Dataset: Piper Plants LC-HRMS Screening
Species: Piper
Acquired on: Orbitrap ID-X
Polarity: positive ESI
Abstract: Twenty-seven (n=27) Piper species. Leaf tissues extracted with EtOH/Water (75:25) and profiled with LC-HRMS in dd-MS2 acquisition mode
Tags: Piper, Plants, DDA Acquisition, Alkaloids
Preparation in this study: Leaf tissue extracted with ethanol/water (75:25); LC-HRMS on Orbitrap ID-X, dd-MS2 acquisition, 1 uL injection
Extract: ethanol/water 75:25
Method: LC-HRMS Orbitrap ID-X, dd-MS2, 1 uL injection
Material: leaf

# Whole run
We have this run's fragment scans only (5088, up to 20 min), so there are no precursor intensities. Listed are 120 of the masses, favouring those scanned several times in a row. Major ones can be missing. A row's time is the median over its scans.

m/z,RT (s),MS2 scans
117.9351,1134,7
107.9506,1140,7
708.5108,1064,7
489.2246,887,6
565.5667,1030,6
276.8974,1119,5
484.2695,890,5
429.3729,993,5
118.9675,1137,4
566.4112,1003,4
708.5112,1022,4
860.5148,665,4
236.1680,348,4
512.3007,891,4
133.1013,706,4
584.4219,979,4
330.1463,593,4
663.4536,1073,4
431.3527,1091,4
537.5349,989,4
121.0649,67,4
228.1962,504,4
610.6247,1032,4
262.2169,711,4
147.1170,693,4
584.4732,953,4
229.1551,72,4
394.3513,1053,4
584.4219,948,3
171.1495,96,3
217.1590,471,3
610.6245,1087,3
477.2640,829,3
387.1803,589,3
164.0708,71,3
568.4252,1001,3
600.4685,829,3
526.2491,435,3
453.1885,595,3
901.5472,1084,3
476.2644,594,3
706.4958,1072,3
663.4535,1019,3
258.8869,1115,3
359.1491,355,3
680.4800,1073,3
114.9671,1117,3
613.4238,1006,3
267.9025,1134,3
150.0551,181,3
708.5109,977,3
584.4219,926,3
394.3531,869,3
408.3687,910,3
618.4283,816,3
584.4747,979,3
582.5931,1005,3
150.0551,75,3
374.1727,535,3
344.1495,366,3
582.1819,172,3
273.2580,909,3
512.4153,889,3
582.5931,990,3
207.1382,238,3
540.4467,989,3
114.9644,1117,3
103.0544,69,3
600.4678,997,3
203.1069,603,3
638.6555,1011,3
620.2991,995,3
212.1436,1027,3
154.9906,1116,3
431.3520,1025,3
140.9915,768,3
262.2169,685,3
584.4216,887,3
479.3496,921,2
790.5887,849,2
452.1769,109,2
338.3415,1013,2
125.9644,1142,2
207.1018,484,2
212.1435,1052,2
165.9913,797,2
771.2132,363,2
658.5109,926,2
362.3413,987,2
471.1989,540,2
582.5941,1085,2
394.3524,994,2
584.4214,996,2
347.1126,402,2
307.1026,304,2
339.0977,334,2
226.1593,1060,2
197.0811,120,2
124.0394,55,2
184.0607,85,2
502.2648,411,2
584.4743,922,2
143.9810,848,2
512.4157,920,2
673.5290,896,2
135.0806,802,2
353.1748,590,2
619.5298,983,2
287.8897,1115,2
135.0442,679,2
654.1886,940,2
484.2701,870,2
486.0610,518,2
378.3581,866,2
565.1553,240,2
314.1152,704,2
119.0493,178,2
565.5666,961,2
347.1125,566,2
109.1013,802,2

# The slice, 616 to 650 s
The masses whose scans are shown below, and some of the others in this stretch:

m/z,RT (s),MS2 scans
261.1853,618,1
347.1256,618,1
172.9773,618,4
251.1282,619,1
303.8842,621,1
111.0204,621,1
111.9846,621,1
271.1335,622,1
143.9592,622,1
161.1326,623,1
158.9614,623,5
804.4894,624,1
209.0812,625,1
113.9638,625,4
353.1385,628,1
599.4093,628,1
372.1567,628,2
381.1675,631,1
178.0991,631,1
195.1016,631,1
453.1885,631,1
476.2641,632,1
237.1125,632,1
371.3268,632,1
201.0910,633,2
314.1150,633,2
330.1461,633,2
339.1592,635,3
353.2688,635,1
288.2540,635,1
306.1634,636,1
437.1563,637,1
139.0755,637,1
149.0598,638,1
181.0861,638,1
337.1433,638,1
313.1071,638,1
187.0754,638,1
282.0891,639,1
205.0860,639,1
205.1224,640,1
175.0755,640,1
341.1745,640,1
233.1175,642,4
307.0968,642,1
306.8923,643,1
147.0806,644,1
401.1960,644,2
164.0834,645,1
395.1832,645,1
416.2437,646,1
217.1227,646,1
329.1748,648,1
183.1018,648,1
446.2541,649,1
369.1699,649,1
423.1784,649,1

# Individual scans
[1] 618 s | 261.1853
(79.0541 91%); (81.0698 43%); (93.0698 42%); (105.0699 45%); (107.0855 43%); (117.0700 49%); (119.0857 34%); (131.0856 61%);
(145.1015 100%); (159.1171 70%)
Composition C17H25O2+; not identified further.
Peaks:
  79.0541: C6H7+ loss of C11H18O2
  81.0698: C6H9+ loss of C11H16O2
  93.0698: C7H9+ loss of C10H16O2
  105.0699: C8H9+ loss of C9H16O2
  107.0855: C8H11+ loss of C9H14O2
  117.0700: C9H9+ loss of C8H16O2
  119.0857: C9H11+ loss of C8H14O2
  131.0856: C10H11+ loss of C7H14O2
  145.1015: C11H13+ loss of C6H12O2
  159.1171: C12H15+ loss of C5H10O2

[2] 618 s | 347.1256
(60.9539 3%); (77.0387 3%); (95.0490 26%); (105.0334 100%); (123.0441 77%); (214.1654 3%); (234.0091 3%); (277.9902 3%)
C20H20NaO4+; most likely C20H20O4 as [M+Na]+. No structure assigned. This ion alone may not settle the call.
Peaks:
  95.0490: C6H7O+
  105.0334: C7H5O+
  123.0441: C7H7O2+

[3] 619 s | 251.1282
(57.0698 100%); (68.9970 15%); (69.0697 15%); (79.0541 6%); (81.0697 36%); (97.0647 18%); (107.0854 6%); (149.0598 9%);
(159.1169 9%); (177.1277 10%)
C14H19O4+; most likely C14H18O4 as [M+H]+. No structure assigned.
Chance of each structure for C14H18O4 [M+H]+:
  3,6-ditert-butylfuro[3,2-b]furan-2,5-dione, CC(C)(C)C1=C2OC(=O)C(C(C)(C)C)=C2OC1=O, p=10%
  1,4-ditert-butylfuro[3,4-c]furan-3,6-dione, CC(C)(C)C1=C2C(=O)OC(C(C)(C)C)=C2C(=O)O1, p=7%
  C=CC1(C)COC(=O)C12OC(C(C)CC)=CC2=O, p=6%
  none of these, p=77%
Peaks:
  57.0698: C4H9+ loss of C10H10O4
  68.9970: C3HO2+ loss of C11H18O2
  69.0697: C5H9+ loss of C9H10O4
  79.0541: C6H7+ loss of C8H12O4
  81.0697: C6H9+ loss of C8H10O4
  97.0647: C6H9O+ loss of C8H10O3
  107.0854: C8H11+ loss of C6H8O4
  149.0598: C9H9O2+ loss of C5H10O2
  159.1169: C12H15+ loss of C2H4O4
  177.1277: C12H17O+ loss of C2H2O3

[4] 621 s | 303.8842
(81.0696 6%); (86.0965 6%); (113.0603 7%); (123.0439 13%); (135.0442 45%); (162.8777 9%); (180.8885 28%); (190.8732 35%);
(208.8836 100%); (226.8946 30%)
Reads as inorganic or metal-containing ion.

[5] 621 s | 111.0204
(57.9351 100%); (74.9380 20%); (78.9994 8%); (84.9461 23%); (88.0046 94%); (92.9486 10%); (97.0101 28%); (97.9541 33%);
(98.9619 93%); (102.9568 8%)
Reads as inorganic or metal-containing ion.

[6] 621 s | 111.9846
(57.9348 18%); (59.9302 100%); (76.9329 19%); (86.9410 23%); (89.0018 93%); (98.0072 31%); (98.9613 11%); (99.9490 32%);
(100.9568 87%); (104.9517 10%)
Reads as inorganic or metal-containing ion.

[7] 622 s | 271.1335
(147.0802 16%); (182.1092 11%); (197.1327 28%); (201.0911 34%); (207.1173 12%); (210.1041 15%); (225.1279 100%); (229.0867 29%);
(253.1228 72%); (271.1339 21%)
Composition C17H19O3+; not identified further.
Peaks:
  147.0802: C10H11O+ loss of C7H8O2
  182.1092: C14H14+•
  197.1327: C15H17+ loss of C2H2O3
  201.0911: C13H13O2+ loss of C4H6O
  207.1173: C16H15+ loss of CH2O2 + H2O
  210.1041: C15H14O+•
  225.1279: C16H17O+ loss of CH2O2
  229.0867: C14H13O3+ loss of C3H6
  253.1228: C17H17O2+ loss of H2O
  271.1339: C17H19O3+ (precursor)

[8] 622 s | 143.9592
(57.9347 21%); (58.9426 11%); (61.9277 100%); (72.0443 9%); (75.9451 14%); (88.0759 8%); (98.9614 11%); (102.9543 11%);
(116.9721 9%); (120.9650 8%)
Reads as inorganic or metal-containing ion.

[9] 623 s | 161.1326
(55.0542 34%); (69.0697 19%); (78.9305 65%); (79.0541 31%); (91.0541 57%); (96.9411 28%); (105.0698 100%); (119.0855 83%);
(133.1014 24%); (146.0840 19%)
Best ion formula, uncertain: C12H17+.
Chance of each structure for C12H18O [M+H-H2O]+:
  1-ethenyl-2-methyl-5-prop-1-en-2-ylcyclohex-2-en-1-ol, C=CC1(O)CC(C(=C)C)CC=C1C, p=9%
  CC1(C)C2CC=C(C3(O)CC3)C1C2, p=9%
  3-(6,6-dimethyl-2-bicyclo[3.1.1]hept-2-enyl)prop-2-en-1-ol, CC1(C)C2CC=C(C=CCO)C1C2, p=3%
  none of these, p=79%
Peaks:
  55.0542: C4H7+ loss of C8H10
  69.0697: C5H9+ loss of C7H8
  79.0541: C6H7+ loss of C6H10
  91.0541: C7H7+ loss of C5H10
  105.0698: C8H9+ loss of C4H8
  119.0855: C9H11+ loss of C3H6
  133.1014: C10H13+ loss of C2H4

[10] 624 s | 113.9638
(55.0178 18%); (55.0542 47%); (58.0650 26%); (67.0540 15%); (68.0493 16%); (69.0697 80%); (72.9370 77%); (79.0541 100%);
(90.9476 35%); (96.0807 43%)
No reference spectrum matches. No confident formula.

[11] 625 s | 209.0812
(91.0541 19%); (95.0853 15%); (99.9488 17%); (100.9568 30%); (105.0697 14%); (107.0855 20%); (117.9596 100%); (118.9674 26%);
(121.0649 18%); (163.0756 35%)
Composition C11H13O4+; not identified further. Much of the strong signal is not assigned to this ion.

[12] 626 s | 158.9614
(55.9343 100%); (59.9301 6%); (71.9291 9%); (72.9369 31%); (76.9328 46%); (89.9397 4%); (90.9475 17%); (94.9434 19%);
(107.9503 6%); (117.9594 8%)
Reads as salt cluster ion.

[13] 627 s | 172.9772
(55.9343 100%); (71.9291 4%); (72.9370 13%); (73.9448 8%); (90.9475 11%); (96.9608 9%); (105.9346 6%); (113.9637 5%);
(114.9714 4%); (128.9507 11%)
Reads as inorganic or metal-containing ion.

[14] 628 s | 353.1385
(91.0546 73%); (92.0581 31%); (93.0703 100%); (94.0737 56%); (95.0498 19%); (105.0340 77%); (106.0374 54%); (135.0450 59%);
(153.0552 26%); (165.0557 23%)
Best ion formula, uncertain: C21H21O5+.

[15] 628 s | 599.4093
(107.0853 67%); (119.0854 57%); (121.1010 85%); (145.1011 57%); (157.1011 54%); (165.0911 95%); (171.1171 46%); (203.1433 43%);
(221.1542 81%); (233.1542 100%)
Best ion formula, uncertain: C40H55O4+.
Peaks:
  107.0853: C8H11+
  119.0854: C9H11+
  121.1010: C9H13+
  145.1011: C11H13+
  157.1011: C12H13+
  165.0911: C10H13O2+
  171.1171: C13H15+
  203.1433: C14H19O+
  221.1542: C14H21O2+
  233.1542: C15H21O2+

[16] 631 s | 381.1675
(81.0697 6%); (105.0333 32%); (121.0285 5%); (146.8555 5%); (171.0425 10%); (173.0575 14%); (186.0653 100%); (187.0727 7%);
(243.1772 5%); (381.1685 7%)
Best ion formula, uncertain: C21H26NaO5+.
Chance of each structure for C21H26O5 [M+Na]+:
  Virolin, CC=Cc1ccc(OC(C)C(O)c2ccc(OC)c(OC)c2)c(OC)c1, p=39%
  C=CCc1ccc(OC(C)C(O)c2ccc(OC)c(OC)c2)c(OC)c1, p=7%
  none of these, p=54%
Peaks:
  81.0697: C6H9+
  105.0333: C7H5O+
  121.0285: C7H5O2+
  171.0425: C9H8NaO2+
  173.0575: C9H10NaO2+
  186.0653: C10H11NaO2+•
  187.0727: C10H12NaO2+ loss of C11H14O3
  381.1685: C21H26NaO5+ (precursor)

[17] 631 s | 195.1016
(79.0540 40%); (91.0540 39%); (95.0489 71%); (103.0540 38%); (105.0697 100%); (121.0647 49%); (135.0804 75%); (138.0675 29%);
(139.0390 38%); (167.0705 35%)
Composition C11H15O3+; not identified further.
Peaks:
  79.0540: C6H7+ loss of C5H8O3
  91.0540: C7H7+ loss of C4H8O3
  95.0489: C6H7O+ loss of C5H8O2
  103.0540: C8H7+ loss of C3H8O3
  105.0697: C8H9+ loss of C3H6O3
  121.0647: C8H9O+ loss of C3H6O2
  135.0804: C9H11O+ loss of C2H4O2
  138.0675: C8H10O2+•
  139.0390: C7H7O3+ loss of C4H8
  167.0705: C9H11O3+ loss of C2H4

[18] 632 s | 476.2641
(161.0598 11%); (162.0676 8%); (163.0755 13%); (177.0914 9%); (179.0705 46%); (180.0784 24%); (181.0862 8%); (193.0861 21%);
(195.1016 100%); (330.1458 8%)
C26H38NO7+; most likely C26H34O7 as [M+NH4]+. No structure assigned.
Peaks:
  161.0598: C10H9O2+
  163.0755: C10H11O2+
  177.0914: C11H13O2+
  179.0705: C10H11O3+
  180.0784: C10H12O3+•
  181.0862: C10H13O3+
  193.0861: C11H13O3+
  195.1016: C11H15O3+

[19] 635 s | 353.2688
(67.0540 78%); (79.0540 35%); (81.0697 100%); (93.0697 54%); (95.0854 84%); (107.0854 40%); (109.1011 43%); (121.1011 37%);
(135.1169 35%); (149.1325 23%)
[M+H]+ of MG 18:3, C21H36O4.
Peaks:
  67.0540: C5H7+
  79.0540: C6H7+
  81.0697: C6H9+
  93.0697: C7H9+
  95.0854: C7H11+
  107.0854: C8H11+
  109.1011: C8H13+
  121.1011: C9H13+
  135.1169: C10H15+
  149.1325: C11H17+

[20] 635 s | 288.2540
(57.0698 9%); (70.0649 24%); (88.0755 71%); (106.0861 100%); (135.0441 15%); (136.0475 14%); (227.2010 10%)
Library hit: Lauryl diethanolamide; C16H33NO3; [M+H]+; C(CCCCCCCC)CCC(=O)N(CCO)CCO. The spectrum does not place double bonds or branches.
Peaks:
  57.0698: C4H9+
  70.0649: C4H8N+
  88.0755: C4H10NO+
  106.0861: C4H12NO2+ loss of C12H22O
  227.2010: C14H27O2+ loss of C2H7NO

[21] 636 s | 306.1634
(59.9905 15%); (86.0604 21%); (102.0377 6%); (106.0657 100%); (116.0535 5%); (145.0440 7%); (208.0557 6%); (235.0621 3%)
buprofezin, CC(C)N1C(=O)N(c2ccccc2)CSC1=NC(C)(C)C; C16H23N3OS, [M+H]+. No standard was run.
Chance of each structure for C16H23N3OS [M+H]+:
  buprofezin, CC(C)N1C(=O)N(c2ccccc2)CSC1=NC(C)(C)C, p=97%
  none of these, p=3%
Peaks:
  59.9905: CH2NS+
  86.0604: C4H8NO+
  102.0377: C4H8NS+
  106.0657: C7H8N+
  116.0535: C5H10NS+ loss of C11H14N2O

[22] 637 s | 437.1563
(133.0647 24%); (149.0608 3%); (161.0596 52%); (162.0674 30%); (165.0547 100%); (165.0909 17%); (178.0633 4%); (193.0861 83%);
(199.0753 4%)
C23H26NaO7+; most likely C23H26O7 as [M+Na]+. No structure assigned. Class: Benzene and substituted derivatives.
Chance of each structure for C23H26O7 [M+Na]+:
  C=CCc1cc(OC)c(OC(C)C(OC(C)=O)c2ccc3c(c2)OCO3)c(OC)c1, p=50%
  none of these, p=50%
Peaks:
  133.0647: C9H9O+
  161.0596: C10H9O2+
  162.0674: C10H10O2+•
  165.0547: C9H9O3+
  165.0909: C10H13O2+
  193.0861: C11H13O3+
  199.0753: C13H11O2+

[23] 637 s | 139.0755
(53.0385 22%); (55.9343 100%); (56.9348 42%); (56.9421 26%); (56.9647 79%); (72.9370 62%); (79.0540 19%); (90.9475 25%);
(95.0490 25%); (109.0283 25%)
C8H11O2+; most likely C8H10O2 as [M+H]+. No structure assigned. Much of the strong signal is not assigned to this ion.

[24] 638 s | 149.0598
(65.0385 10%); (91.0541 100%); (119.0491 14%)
C9H9O2+; most likely C9H8O2 as [M+H]+. No structure assigned.
Peaks:
  65.0385: C5H5+ loss of C4H4O2
  91.0541: C7H7+ loss of C2H2O2
  119.0491: C8H7O+ loss of CH2O

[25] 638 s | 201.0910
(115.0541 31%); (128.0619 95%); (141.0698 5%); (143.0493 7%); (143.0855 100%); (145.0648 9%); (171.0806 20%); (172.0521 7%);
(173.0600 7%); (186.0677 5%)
Composition C13H13O2+; not identified further.
Peaks:
  115.0541: C9H7+ loss of C4H6O2
  128.0619: C10H8+•
  141.0698: C11H9+ loss of C2H4O2
  143.0493: C10H7O+ loss of C3H6O
  143.0855: C11H11+ loss of C2H2O2
  145.0648: C10H9O+ loss of C3H4O
  171.0806: C12H11O+ loss of CH2O
  173.0600: C11H9O2+ loss of C2H4

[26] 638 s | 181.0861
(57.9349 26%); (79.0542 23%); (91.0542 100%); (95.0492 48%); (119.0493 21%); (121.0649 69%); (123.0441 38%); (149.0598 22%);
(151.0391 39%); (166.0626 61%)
Composition C10H13O3+; not identified further. Possibly formed in the source.
Peaks:
  79.0542: C6H7+ loss of C4H6O3
  91.0542: C7H7+ loss of C3H6O3
  95.0492: C6H7O+ loss of C4H6O2
  119.0493: C8H7O+ loss of C2H6O2
  121.0649: C8H9O+ loss of C2H4O2
  123.0441: C7H7O2+ loss of C3H6O
  149.0598: C9H9O2+ loss of CH4O
  151.0391: C8H7O3+ loss of C2H6
  166.0626: C9H10O3+•

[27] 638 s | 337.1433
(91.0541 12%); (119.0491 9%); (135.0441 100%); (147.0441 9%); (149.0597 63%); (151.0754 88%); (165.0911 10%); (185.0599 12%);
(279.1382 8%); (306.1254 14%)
Composition C21H21O4+; not identified further.
Peaks:
  91.0541: C7H7+
  119.0491: C8H7O+
  135.0441: C8H7O2+
  147.0441: C9H7O2+ loss of C12H14O2
  149.0597: C9H9O2+ loss of C12H12O2
  151.0754: C9H11O2+ loss of C12H10O2
  165.0911: C10H13O2+ loss of C11H8O2
  185.0599: C12H9O2+ loss of C9H12O2
  279.1382: C19H19O2+ loss of C2H2O2
  306.1254: C20H18O3+•

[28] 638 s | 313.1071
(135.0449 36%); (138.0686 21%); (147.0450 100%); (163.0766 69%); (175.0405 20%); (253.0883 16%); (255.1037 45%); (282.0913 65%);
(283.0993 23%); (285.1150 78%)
Composition C18H17O5+; not identified further. This scan alone may not settle the call.

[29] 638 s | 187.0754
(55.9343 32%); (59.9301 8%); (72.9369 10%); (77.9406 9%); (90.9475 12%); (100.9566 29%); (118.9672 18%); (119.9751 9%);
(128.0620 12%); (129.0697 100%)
Composition C12H11O2+; not identified further.
Peaks:
  128.0620: C10H8+•
  129.0697: C10H9+ loss of C2H2O2

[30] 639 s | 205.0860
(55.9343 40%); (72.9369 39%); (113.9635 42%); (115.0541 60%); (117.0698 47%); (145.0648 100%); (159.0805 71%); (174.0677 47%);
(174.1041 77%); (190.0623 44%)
Composition C12H13O3+; not identified further.
Peaks:
  115.0541: C9H7+ loss of C3H6O3
  117.0698: C9H9+ loss of C3H4O3
  145.0648: C10H9O+ loss of C2H4O2
  159.0805: C11H11O+ loss of CH2O2
  174.0677: C11H10O2+•
  190.0623: C11H10O3+•

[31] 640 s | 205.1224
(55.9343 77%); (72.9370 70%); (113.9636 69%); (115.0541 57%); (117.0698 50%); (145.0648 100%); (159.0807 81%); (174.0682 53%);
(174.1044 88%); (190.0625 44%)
Best ion formula, uncertain: C13H17O2+.
Peaks:
  115.0541: C9H7+ loss of C4H10O2
  117.0698: C9H9+ loss of C4H8O2
  145.0648: C10H9O+ loss of C3H8O
  159.0807: C11H11O+ loss of C2H6O
  174.1044: C12H14O+•

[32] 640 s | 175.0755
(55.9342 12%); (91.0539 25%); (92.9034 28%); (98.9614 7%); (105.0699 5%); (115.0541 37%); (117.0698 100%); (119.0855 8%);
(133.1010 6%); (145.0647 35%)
Composition C11H11O2+; not identified further.
Peaks:
  91.0539: C7H7+ loss of C4H4O2
  105.0699: C8H9+ loss of C3H2O2
  115.0541: C9H7+ loss of C2H4O2
  117.0698: C9H9+ loss of C2H2O2
  119.0855: C9H11+ loss of C2O2
  145.0647: C10H9O+ loss of CH2O

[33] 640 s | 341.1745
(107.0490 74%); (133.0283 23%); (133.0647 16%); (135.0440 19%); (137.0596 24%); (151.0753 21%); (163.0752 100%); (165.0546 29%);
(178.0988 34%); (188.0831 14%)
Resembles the [M+H-H2O]+ spectrum of 4-[(1S,2S)-1-hydroxy-2-[2-methoxy-4-[(E)-prop-1-enyl]phenoxy]propyl]-2-methoxyphenol (CC=Cc1ccc(OC(C)C(O)c2ccc(O)c(OC)c2)c(OC)c1, m/z 327.1591); the precursor differs by +CH2. That gives C21H25O4+. The formula is firmer than the structure.
Peaks:
  107.0490: C7H7O+
  133.0647: C9H9O+
  137.0596: C8H9O2+
  151.0753: C9H11O2+ loss of C12H14O2
  163.0752: C10H11O2+ loss of C11H14O2
  178.0988: C11H14O2+•
  188.0831: C12H12O2+•

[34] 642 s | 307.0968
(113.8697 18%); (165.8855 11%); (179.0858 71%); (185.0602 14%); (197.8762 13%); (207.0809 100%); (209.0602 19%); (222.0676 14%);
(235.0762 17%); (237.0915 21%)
Best ion formula, uncertain: C19H15O4+.
Peaks:
  179.0858: C14H11+ loss of C5H4O4
  185.0602: C12H9O2+ loss of C7H6O2
  207.0809: C15H11O+ loss of C4H4O3
  209.0602: C14H9O2+ loss of C5H6O2
  222.0676: C15H10O2+•
  237.0915: C16H13O2+ loss of C3H2O2

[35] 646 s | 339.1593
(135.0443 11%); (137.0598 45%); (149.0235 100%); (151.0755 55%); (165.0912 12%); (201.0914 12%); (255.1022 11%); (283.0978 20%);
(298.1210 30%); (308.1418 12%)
Composition C21H23O4+; not identified further.
Peaks:
  135.0443: C8H7O2+
  137.0598: C8H9O2+
  149.0235: C8H5O3+ loss of C13H18O
  151.0755: C9H11O2+ loss of C12H12O2
  165.0912: C10H13O2+ loss of C11H10O2
  201.0914: C13H13O2+ loss of C8H10O2
  255.1022: C16H15O3+ loss of C5H8O

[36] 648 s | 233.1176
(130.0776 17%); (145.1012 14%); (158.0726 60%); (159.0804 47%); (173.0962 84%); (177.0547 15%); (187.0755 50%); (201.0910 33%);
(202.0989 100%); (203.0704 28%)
Composition C14H17O3+; not identified further.
Peaks:
  130.0776: C10H10+•
  145.1012: C11H13+ loss of C3H4O3
  158.0726: C11H10O+•
  159.0804: C11H11O+ loss of C3H6O2
  173.0962: C12H13O+ loss of C2H4O2
  177.0547: C10H9O3+ loss of C4H8
  187.0755: C12H11O2+ loss of C2H6O
  201.0910: C13H13O2+ loss of CH4O
  202.0989: C13H14O2+•
  203.0704: C12H11O3+ loss of C2H6

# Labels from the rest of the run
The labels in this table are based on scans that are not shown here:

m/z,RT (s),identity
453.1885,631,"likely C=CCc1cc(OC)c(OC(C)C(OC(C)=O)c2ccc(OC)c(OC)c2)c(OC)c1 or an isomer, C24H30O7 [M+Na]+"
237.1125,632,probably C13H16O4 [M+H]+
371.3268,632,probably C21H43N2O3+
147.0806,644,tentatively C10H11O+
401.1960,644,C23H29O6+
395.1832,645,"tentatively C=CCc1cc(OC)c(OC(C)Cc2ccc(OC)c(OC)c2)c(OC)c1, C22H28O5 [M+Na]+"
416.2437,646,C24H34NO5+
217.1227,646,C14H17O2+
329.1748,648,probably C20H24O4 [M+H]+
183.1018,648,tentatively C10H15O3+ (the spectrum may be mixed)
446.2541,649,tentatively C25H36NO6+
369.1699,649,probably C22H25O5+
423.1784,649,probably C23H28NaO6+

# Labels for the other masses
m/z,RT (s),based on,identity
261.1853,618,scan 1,C17H25O2+
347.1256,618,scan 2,probably C20H20O4 [M+Na]+
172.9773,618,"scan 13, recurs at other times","probably an inorganic or metal-containing ion (perhaps background, or a peak's tail)"
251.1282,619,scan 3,probably C14H18O4 [M+H]+
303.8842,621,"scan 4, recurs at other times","probably an inorganic or metal-containing ion (perhaps background, or a peak's tail)"
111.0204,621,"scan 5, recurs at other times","probably an inorganic or metal-containing ion (perhaps background, or a peak's tail)"
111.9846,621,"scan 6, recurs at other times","probably an inorganic or metal-containing ion (perhaps background, or a peak's tail)"
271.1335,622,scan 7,C17H19O3+
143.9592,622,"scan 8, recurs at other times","probably an inorganic or metal-containing ion (perhaps background, or a peak's tail)"
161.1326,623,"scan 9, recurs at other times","tentatively C12H17+ (perhaps background, or a peak's tail)"
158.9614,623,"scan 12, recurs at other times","probably a salt cluster ion (perhaps background, or a peak's tail)"
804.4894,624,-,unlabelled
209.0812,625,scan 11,probably C11H13O4+ (the spectrum may be mixed)
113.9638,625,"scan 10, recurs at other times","unlabelled (perhaps background, or a peak's tail)"
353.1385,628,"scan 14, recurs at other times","tentatively C21H21O5+ (perhaps background, or a peak's tail)"
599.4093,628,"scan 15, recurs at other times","tentatively C40H55O4+ (perhaps background, or a peak's tail)"
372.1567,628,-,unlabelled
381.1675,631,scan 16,tentatively C21H26NaO5+
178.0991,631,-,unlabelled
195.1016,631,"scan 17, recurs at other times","C11H15O3+ (perhaps background, or a peak's tail)"
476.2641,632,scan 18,probably C26H34O7 [M+NH4]+
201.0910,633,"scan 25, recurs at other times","C13H13O2+ (perhaps background, or a peak's tail)"
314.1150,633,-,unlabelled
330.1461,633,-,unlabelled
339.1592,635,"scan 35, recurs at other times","C21H23O4+ (perhaps background, or a peak's tail)"
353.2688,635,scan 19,"MG 18:3, C21H36O4 [M+H]+"
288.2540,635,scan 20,"putatively Lauryl diethanolamide or an isomer, C16H33NO3 [M+H]+, usually a lab contaminant"
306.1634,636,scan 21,"buprofezin, C16H23N3OS [M+H]+"
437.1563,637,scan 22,probably C23H26O7 [M+Na]+
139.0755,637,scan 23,probably C8H10O2 [M+H]+ (the spectrum may be mixed)
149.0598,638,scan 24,probably C9H8O2 [M+H]+
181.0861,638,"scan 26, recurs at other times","C10H13O3+ (perhaps background, or a peak's tail)"
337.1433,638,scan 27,C21H21O4+
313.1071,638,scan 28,probably C18H17O5+
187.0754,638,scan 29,C12H11O2+
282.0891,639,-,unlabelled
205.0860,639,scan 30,C12H13O3+
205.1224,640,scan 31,tentatively C13H17O2+
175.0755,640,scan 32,C11H11O2+
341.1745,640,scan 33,C21H25O4+
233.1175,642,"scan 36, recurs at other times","C14H17O3+ (perhaps background, or a peak's tail)"
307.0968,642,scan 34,tentatively C19H15O4+
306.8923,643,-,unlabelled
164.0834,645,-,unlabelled